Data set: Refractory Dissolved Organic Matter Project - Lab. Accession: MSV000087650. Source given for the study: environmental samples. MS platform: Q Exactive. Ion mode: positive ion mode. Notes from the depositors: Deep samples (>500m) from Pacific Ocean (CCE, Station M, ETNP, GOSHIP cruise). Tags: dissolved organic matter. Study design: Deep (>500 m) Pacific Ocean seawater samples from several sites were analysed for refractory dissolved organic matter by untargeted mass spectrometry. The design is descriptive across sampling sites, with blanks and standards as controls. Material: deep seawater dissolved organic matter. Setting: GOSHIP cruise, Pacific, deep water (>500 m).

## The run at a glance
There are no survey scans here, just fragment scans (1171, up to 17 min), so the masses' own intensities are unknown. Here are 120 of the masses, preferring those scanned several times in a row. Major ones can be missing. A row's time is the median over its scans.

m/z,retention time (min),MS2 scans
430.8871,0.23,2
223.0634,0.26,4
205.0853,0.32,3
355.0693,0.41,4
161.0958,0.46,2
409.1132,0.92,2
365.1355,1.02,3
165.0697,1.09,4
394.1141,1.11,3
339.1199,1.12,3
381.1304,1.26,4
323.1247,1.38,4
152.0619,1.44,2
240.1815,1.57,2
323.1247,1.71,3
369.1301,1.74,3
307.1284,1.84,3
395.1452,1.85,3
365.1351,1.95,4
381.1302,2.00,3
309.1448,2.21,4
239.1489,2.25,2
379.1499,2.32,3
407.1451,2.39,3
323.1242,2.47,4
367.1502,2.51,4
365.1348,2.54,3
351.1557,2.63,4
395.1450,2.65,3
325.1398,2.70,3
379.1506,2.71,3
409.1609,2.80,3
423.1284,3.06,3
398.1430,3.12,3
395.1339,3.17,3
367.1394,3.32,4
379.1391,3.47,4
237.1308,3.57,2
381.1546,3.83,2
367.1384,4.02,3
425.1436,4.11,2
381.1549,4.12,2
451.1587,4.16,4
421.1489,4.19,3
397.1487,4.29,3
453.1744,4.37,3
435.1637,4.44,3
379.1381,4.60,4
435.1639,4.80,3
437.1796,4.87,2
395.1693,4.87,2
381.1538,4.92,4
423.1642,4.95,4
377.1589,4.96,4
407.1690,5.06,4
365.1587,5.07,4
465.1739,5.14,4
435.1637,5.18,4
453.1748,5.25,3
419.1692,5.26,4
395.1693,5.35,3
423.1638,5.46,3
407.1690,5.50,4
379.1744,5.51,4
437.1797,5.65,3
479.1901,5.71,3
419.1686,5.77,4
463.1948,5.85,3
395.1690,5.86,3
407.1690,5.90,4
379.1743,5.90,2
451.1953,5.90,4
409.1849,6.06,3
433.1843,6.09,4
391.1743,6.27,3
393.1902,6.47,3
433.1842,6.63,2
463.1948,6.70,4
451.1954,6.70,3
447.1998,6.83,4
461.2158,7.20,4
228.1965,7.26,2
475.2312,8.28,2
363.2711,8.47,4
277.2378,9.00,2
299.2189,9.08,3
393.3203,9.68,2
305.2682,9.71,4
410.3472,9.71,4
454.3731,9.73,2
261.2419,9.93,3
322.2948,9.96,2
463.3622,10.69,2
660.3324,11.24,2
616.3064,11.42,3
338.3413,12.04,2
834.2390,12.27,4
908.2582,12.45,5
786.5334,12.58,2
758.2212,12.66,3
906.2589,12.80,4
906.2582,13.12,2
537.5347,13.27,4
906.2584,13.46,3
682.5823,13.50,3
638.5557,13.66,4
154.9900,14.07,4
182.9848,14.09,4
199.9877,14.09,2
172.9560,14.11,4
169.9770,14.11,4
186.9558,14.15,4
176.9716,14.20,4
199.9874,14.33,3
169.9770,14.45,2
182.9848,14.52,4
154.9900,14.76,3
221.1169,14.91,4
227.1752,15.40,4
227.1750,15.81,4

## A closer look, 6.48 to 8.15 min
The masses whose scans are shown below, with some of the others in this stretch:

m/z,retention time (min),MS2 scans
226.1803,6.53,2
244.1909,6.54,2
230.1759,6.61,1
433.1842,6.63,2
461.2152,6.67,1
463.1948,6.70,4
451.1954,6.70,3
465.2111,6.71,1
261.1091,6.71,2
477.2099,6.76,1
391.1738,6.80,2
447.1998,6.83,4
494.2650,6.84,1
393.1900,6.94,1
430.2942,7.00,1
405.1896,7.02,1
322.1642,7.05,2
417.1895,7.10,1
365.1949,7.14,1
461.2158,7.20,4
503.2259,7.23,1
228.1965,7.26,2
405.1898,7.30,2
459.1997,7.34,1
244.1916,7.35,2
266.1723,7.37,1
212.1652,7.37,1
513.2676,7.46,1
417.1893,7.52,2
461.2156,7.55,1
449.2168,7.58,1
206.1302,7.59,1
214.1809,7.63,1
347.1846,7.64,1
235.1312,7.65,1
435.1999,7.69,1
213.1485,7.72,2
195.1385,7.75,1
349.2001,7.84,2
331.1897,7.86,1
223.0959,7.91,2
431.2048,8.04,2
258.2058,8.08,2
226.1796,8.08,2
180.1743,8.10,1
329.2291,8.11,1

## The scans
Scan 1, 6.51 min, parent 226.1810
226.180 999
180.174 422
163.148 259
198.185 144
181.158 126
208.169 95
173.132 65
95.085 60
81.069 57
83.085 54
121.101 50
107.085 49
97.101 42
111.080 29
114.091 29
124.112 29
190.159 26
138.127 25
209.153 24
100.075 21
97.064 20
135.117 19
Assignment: Composition C13H24NO2+; not identified further. Estimated probability 1.00.
Assigned peaks: 81.069 C6H9+; 83.085 C6H11+; 95.085 C7H11+; 97.064 C6H9O+; 97.101 C7H13+; 100.075 C5H10NO+; 107.085 C8H11+; 111.080 C7H11O+; 114.091 C6H12NO+; 121.101 C9H13+; 124.112 C8H14N+; 135.117 C10H15+ (loss of C3H9NO2); 138.127 C9H16N+ (loss of C4H8O2); 163.148 C12H19+ (loss of CH5NO2); 173.132 C13H17+ (loss of 2 H2O + NH3); 180.174 C12H22N+ (loss of CH2O2); 181.158 C12H21O+ (loss of CH3NO); 190.159 C13H20N+ (loss of 2 H2O); 198.185 C12H24NO+ (loss of CO); 208.169 C13H22NO+ (loss of H2O); 209.153 C13H21O2+ (loss of NH3); 226.180 C13H24NO2+ (precursor)

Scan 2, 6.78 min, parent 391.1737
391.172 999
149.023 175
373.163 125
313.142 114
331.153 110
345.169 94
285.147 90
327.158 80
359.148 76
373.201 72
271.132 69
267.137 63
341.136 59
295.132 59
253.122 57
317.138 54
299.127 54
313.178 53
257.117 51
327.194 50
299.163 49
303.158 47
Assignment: Ion C21H27O7+, likely [M+H]+ of C21H26O7; structure open. Estimated probability 0.88.
Assigned peaks: 149.023 C8H5O3+; 253.122 C17H17O2+; 257.117 C16H17O3+; 267.137 C18H19O2+; 271.132 C17H19O3+; 285.147 C18H21O3+; 295.132 C19H19O3+; 299.127 C18H19O4+ (loss of C3H8O3); 299.163 C19H23O3+ (loss of C2H4O4); 303.158 C18H23O4+ (loss of C3H4O3); 313.142 C19H21O4+ (loss of C2H6O3); 313.178 C20H25O3+ (loss of CH2O4); 317.138 C18H21O5+ (loss of C3H6O2); 327.158 C20H23O4+ (loss of CH2O2 + H2O); 331.153 C19H23O5+ (loss of C2H4O2); 341.136 C20H21O5+; 345.169 C20H25O5+ (loss of CH2O2); 359.148 C20H23O6+ (loss of CH4O); 373.163 C21H25O6+ (loss of H2O); 391.172 C21H27O7+ (precursor)

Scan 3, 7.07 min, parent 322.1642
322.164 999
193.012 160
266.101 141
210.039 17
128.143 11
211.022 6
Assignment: Best ion formula, uncertain: C17H24NO5+. Estimated probability 0.79.
Assigned peaks: 128.143 C8H18N+; 193.012 C9H5O5+; 210.039 C9H8NO5+; 266.101 C13H16NO5+ (loss of C4H8); 322.164 C17H24NO5+ (precursor)

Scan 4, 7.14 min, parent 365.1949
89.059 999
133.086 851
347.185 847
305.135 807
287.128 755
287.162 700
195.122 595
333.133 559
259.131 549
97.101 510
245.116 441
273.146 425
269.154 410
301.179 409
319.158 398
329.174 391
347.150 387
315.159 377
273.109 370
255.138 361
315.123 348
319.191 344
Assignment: Ion C20H29O6+, likely [M+H]+ of C20H28O6; structure open. Estimated probability 0.91.
Assigned peaks: 89.059 C4H9O2+; 97.101 C7H13+; 133.086 C6H13O3+; 195.122 C8H19O5+; 245.116 C15H17O3+; 287.128 C17H19O4+; 301.179 C19H25O3+ (loss of CH2O2 + H2O); 315.159 C19H23O4+; 319.191 C19H27O4+ (loss of CH2O2); 329.174 C20H25O4+ (loss of 2 H2O); 347.185 C20H27O5+ (loss of H2O)

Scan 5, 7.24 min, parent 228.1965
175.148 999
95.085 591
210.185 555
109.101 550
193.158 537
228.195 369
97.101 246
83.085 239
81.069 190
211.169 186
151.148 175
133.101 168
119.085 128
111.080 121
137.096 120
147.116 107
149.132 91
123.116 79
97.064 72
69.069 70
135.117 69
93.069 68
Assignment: Composition C13H26NO2+; not identified further. Estimated probability 1.00.
Assigned peaks: 69.069 C5H9+; 81.069 C6H9+; 83.085 C6H11+; 93.069 C7H9+; 95.085 C7H11+; 97.064 C6H9O+; 97.101 C7H13+; 109.101 C8H13+; 111.080 C7H11O+; 119.085 C9H11+; 123.116 C9H15+; 133.101 C10H13+; 135.117 C10H15+; 147.116 C11H15+; 149.132 C11H17+; 151.148 C11H19+ (loss of C2H7NO2); 175.148 C13H19+ (loss of 2 H2O + NH3); 193.158 C13H21O+ (loss of H2O + NH3); 210.185 C13H24NO+ (loss of H2O); 211.169 C13H23O2+ (loss of NH3); 228.195 C13H26NO2+ (precursor)

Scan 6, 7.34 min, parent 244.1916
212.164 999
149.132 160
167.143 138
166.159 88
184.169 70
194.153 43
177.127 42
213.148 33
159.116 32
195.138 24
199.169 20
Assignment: Ion C13H26NO3+, likely [M+H]+ of C13H25NO3; structure open. Estimated probability 0.98.
Assigned peaks: 149.132 C11H17+; 166.159 C11H20N+ (loss of C2H6O3); 167.143 C11H19O+ (loss of C2H7NO2); 177.127 C12H17O+; 184.169 C11H22NO+ (loss of C2H4O2); 194.153 C12H20NO+; 212.164 C12H22NO2+ (loss of CH4O)

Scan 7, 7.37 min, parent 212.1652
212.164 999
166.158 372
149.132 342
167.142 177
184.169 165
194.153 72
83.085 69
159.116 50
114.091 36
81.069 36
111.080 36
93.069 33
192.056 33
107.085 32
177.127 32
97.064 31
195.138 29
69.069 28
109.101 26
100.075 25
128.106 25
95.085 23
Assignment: Composition C12H22NO2+; not identified further. Estimated probability 1.00.
Assigned peaks: 69.069 C5H9+; 81.069 C6H9+; 83.085 C6H11+; 93.069 C7H9+; 95.085 C7H11+; 97.064 C6H9O+; 100.075 C5H10NO+; 107.085 C8H11+; 109.101 C8H13+; 111.080 C7H11O+; 114.091 C6H12NO+ (loss of C6H10O); 128.106 C7H14NO+ (loss of C5H8O); 149.132 C11H17+ (loss of CH5NO2); 159.116 C12H15+ (loss of 2 H2O + NH3); 166.158 C11H20N+ (loss of CH2O2); 167.142 C11H19O+ (loss of CH3NO); 177.127 C12H17O+ (loss of H2O + NH3); 184.169 C11H22NO+ (loss of CO); 194.153 C12H20NO+ (loss of H2O); 195.138 C12H19O2+ (loss of NH3); 212.164 C12H22NO2+ (precursor)
Structure candidates, most likely first: azacyclotridecane-2,13-dione, O=C1CCCCCCCCCCC(=O)N1 as [M+H]+: 0.16; 12-amino-12-oxododecanoic acid, NC(=O)CCCCCCCCCCC(=O)O as [M+H-H2O]+ (in silico): 0.09; other: 0.75

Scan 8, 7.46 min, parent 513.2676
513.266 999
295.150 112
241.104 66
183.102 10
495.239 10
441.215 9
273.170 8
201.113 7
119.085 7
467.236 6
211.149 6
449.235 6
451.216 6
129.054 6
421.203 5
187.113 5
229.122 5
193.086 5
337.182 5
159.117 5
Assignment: Ion C24H42NaO10+, likely [M+Na]+ of C24H42O10; structure open. This scan alone may not settle the call. Estimated probability 0.70.
Assigned peaks: 119.085 C9H11+; 129.054 C6H9O3+; 159.117 C12H15+; 183.102 C10H15O3+; 193.086 C11H13O3+; 229.122 C15H17O2+; 241.104 C10H18NaO5+; 295.150 C14H24NaO5+; 421.203 C17H34NaO10+ (loss of C7H8); 513.266 C24H42NaO10+ (precursor)

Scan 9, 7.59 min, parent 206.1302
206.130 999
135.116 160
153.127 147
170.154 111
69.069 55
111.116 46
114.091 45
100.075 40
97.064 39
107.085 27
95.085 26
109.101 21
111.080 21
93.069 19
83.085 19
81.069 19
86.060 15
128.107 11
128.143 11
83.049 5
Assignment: Best ion formula, uncertain: C10H21ClNO+. Estimated probability 0.80.
Assigned peaks: 69.069 C5H9+; 81.069 C6H9+; 83.085 C6H11+; 86.060 C4H8NO+; 93.069 C7H9+; 95.085 C7H11+; 97.064 C6H9O+; 100.075 C5H10NO+; 107.085 C8H11+; 109.101 C8H13+; 111.080 C7H11O+; 111.116 C8H15+ (loss of C2H6ClNO); 114.091 C6H12NO+ (loss of C4H9Cl); 128.107 C7H14NO+ (loss of C3H7Cl); 128.143 C8H18N+ (loss of C2H3ClO); 170.154 C10H20NO+ (loss of HCl); 206.130 C10H21ClNO+ (precursor)

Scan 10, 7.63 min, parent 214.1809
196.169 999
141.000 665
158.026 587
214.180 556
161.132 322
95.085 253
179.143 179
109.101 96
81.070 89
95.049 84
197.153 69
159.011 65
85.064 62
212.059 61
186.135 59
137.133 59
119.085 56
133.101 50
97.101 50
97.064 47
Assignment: Composition C12H24NO2+; not identified further. Estimated probability 0.96.
Assigned peaks: 81.070 C6H9+; 85.064 C5H9O+; 95.049 C6H7O+; 95.085 C7H11+; 97.064 C6H9O+; 97.101 C7H13+; 109.101 C8H13+; 119.085 C9H11+; 133.101 C10H13+; 137.133 C10H17+ (loss of C2H7NO2); 161.132 C12H17+ (loss of 2 H2O + NH3); 179.143 C12H19O+ (loss of H2O + NH3); 196.169 C12H22NO+ (loss of H2O); 197.153 C12H21O2+ (loss of NH3); 214.180 C12H24NO2+ (precursor)

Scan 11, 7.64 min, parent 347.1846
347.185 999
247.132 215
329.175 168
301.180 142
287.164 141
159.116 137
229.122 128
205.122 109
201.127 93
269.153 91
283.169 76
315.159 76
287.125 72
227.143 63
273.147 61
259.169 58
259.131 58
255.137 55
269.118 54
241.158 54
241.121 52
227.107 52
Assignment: Composition C20H27O5+; not identified further. Estimated probability 0.99.
Assigned peaks: 159.116 C12H15+; 201.127 C14H17O+; 205.122 C13H17O2+; 227.143 C16H19O+; 229.122 C15H17O2+; 241.121 C16H17O2+; 241.158 C17H21O+; 247.132 C15H19O3+; 255.137 C17H19O2+ (loss of C3H8O3); 259.131 C16H19O3+ (loss of C4H8O2); 259.169 C17H23O2+ (loss of C3H4O3); 269.153 C18H21O2+ (loss of C2H6O3); 273.147 C17H21O3+ (loss of C3H6O2); 283.169 C19H23O2+ (loss of CH2O2 + H2O); 287.164 C18H23O3+ (loss of C2H4O2); 301.180 C19H25O3+ (loss of CH2O2); 315.159 C19H23O4+ (loss of CH4O); 329.175 C20H25O4+ (loss of H2O); 347.185 C20H27O5+ (precursor)

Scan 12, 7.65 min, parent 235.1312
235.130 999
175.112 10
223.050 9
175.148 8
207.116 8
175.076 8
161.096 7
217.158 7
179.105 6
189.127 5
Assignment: Best ion formula, uncertain: C12H20NaO3+. This ion alone may not settle the call.

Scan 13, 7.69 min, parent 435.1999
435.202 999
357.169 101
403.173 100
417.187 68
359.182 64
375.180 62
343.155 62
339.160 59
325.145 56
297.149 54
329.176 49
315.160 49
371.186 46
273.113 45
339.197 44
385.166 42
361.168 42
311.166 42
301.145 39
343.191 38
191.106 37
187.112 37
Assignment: Best ion formula, uncertain: C23H31O8+. This scan alone may not settle the call.

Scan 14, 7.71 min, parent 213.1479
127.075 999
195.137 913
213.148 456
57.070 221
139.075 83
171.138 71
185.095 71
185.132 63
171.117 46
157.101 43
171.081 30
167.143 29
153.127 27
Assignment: Composition C12H21O3+; not identified further. Estimated probability 1.00.
Assigned peaks: 57.070 C4H9+; 127.075 C7H11O2+ (loss of C5H10O); 139.075 C8H11O2+ (loss of C4H10O); 171.138 C10H19O2+ (loss of C2H2O); 195.137 C12H19O2+ (loss of H2O); 213.148 C12H21O3+ (precursor)

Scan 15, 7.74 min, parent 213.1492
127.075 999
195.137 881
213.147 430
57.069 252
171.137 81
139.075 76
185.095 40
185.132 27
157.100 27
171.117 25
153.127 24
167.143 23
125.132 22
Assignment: Ion C12H21O3+, likely [M+H]+ of C12H20O3; structure open. Estimated probability 0.94.
Assigned peaks: 57.069 C4H9+; 127.075 C7H11O2+ (loss of C5H10O); 139.075 C8H11O2+ (loss of C4H10O); 171.137 C10H19O2+ (loss of C2H2O); 195.137 C12H19O2+ (loss of H2O); 213.147 C12H21O3+ (precursor)

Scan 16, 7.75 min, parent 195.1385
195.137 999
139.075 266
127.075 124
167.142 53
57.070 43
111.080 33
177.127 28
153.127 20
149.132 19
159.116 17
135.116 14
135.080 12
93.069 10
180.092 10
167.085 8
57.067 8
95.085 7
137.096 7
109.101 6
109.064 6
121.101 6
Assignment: Elutes with scan 15, and the two masses fit one molecule, C12H20O3, as [M+H]+ there and [M+H-H2O]+ here. The ion is then C12H19O2+.
Assigned peaks: 57.070 C4H9+; 111.080 C7H11O+ (loss of C5H8O); 127.075 C7H11O2+ (loss of C5H8); 135.080 C9H11O+ (loss of C3H8O); 135.116 C10H15+ (loss of C2H4O2); 139.075 C8H11O2+ (loss of C4H8); 149.132 C11H17+ (loss of CH2O2); 153.127 C10H17O+ (loss of C2H2O); 159.116 C12H15+ (loss of 2 H2O); 167.142 C11H19O+ (loss of CO); 177.127 C12H17O+ (loss of H2O); 195.137 C12H19O2+ (precursor)
Structure candidates for C12H18O2 [M+H]+, most likely first: CC(C)=CCC1(C)C(=O)CCCC1=O (in silico): 0.08; 2-tert-butyl-6-hydroxy-4,4-dimethylcyclohexa-2,5-dien-1-one, CC1(C)C=C(O)C(=O)C(C(C)(C)C)=C1: 0.04; other: 0.88

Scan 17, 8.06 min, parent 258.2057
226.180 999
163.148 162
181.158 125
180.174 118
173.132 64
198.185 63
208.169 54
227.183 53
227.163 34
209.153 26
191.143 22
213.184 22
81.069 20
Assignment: Ion C14H28NO3+, likely [M+H]+ of C14H27NO3; structure open. Estimated probability 0.97.
Assigned peaks: 163.148 C12H19+; 173.132 C13H17+; 180.174 C12H22N+ (loss of C2H6O3); 181.158 C12H21O+ (loss of C2H7NO2); 198.185 C12H24NO+ (loss of C2H4O2); 208.169 C13H22NO+; 226.180 C13H24NO2+ (loss of CH4O)
Structure candidates for C14H27NO3 [M+H]+, most likely first: COC(=O)CCCCCCCCCCCC(N)=O (in silico): 0.09; 14-amino-14-oxotetradecanoic acid, NC(=O)CCCCCCCCCCCCC(=O)O (in silico): 0.03; other: 0.88

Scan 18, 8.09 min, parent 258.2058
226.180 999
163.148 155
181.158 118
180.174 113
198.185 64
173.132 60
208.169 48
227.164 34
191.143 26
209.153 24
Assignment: Ion C14H28NO3+, likely [M+H]+ of C14H27NO3; structure open. Estimated probability 0.97. Likely class: Fatty Acyls.
Assigned peaks: 163.148 C12H19+; 173.132 C13H17+; 180.174 C12H22N+ (loss of C2H6O3); 181.158 C12H21O+ (loss of C2H7NO2); 198.185 C12H24NO+ (loss of C2H4O2); 208.169 C13H22NO+; 226.180 C13H24NO2+ (loss of CH4O)
Structure candidates for C14H27NO3 [M+H]+, most likely first: COC(=O)CCCCCCCCCCCC(N)=O (in silico): 0.09; 14-amino-14-oxotetradecanoic acid, NC(=O)CCCCCCCCCCCCC(=O)O (in silico): 0.03; other: 0.88

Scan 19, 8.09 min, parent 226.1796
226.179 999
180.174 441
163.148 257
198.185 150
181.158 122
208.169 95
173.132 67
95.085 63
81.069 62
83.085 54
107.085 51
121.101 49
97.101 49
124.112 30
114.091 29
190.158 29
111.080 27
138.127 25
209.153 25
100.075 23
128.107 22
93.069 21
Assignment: Composition C13H24NO2+; not identified further. Estimated probability 1.00.
Assigned peaks: 81.069 C6H9+; 83.085 C6H11+; 93.069 C7H9+; 95.085 C7H11+; 97.101 C7H13+; 100.075 C5H10NO+; 107.085 C8H11+; 111.080 C7H11O+; 114.091 C6H12NO+; 121.101 C9H13+; 124.112 C8H14N+; 128.107 C7H14NO+ (loss of C6H10O); 138.127 C9H16N+ (loss of C4H8O2); 163.148 C12H19+ (loss of CH5NO2); 173.132 C13H17+ (loss of 2 H2O + NH3); 180.174 C12H22N+ (loss of CH2O2); 181.158 C12H21O+ (loss of CH3NO); 190.158 C13H20N+ (loss of 2 H2O); 198.185 C12H24NO+ (loss of CO); 208.169 C13H22NO+ (loss of H2O); 209.153 C13H21O2+ (loss of NH3); 226.179 C13H24NO2+ (precursor)

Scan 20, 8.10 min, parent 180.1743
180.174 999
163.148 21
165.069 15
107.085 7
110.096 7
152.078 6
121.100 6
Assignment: Composition C12H22N+; not identified further. Possibly formed in the source. Estimated probability 1.00.
Assigned peaks: 107.085 C8H11+ (loss of C4H11N); 110.096 C7H12N+ (loss of C5H10); 121.100 C9H13+ (loss of C3H9N); 163.148 C12H19+ (loss of NH3); 180.174 C12H22N+ (precursor)

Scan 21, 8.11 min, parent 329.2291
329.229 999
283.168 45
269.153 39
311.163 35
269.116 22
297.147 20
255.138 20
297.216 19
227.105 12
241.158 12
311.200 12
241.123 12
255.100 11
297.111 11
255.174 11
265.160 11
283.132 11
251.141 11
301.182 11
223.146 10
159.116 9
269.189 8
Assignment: Composition C16H34NaO5+; not identified further. This ion alone may not settle the call.

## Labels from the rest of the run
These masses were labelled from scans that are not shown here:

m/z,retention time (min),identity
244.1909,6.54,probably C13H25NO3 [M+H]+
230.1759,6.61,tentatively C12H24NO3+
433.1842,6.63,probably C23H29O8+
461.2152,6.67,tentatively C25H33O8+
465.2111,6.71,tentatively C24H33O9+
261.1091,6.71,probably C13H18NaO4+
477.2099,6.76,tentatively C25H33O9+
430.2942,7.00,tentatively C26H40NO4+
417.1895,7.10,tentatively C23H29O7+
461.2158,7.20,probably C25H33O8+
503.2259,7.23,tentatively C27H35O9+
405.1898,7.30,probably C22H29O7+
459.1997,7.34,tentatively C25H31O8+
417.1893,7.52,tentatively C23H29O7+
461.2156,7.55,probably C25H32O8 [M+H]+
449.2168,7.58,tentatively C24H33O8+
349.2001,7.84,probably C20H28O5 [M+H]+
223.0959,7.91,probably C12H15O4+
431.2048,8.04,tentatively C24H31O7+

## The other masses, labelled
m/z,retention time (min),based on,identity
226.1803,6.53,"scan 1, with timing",probably [M+H-H2O]+ of the molecule that gives 244.1909 (C13H25NO3)
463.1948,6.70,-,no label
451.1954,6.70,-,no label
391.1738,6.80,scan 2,probably C21H26O7 [M+H]+
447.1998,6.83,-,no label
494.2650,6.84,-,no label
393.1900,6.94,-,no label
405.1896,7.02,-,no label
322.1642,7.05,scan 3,tentatively C17H24NO5+
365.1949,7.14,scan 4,probably C20H28O6 [M+H]+
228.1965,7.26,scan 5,C13H26NO2+
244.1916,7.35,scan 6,probably C13H25NO3 [M+H]+
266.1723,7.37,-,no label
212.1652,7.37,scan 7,C12H22NO2+
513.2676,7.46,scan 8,probably C24H42O10 [M+Na]+
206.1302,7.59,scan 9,tentatively C10H21ClNO+
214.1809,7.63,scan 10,C12H24NO2+
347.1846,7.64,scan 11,C20H27O5+
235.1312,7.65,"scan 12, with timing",probably [M+Na]+ of the molecule that gives 213.1485 (C12H20O3)
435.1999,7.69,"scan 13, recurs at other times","tentatively C23H31O8+ (perhaps background, or a peak's tail)"
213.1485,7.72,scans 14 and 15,probably C12H20O3 [M+H]+
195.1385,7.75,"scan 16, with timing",probably [M+H-H2O]+ of the molecule that gives 213.1485 (C12H20O3)
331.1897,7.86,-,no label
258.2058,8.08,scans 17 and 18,probably C14H27NO3 [M+H]+
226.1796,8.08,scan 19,C13H24NO2+
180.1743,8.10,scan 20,C12H22N+
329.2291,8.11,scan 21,probably C16H34NaO5+

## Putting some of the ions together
- At 6.54 min, 2 masses probably come from one molecule, C13H25NO3: 244.1909 [M+H]+ and 226.1803 [M+H-H2O]+.
- At 7.72 min, 3 masses probably come from one molecule, C12H20O3: 213.1485 [M+H]+, 235.1312 [M+Na]+ and 195.1385 [M+H-H2O]+.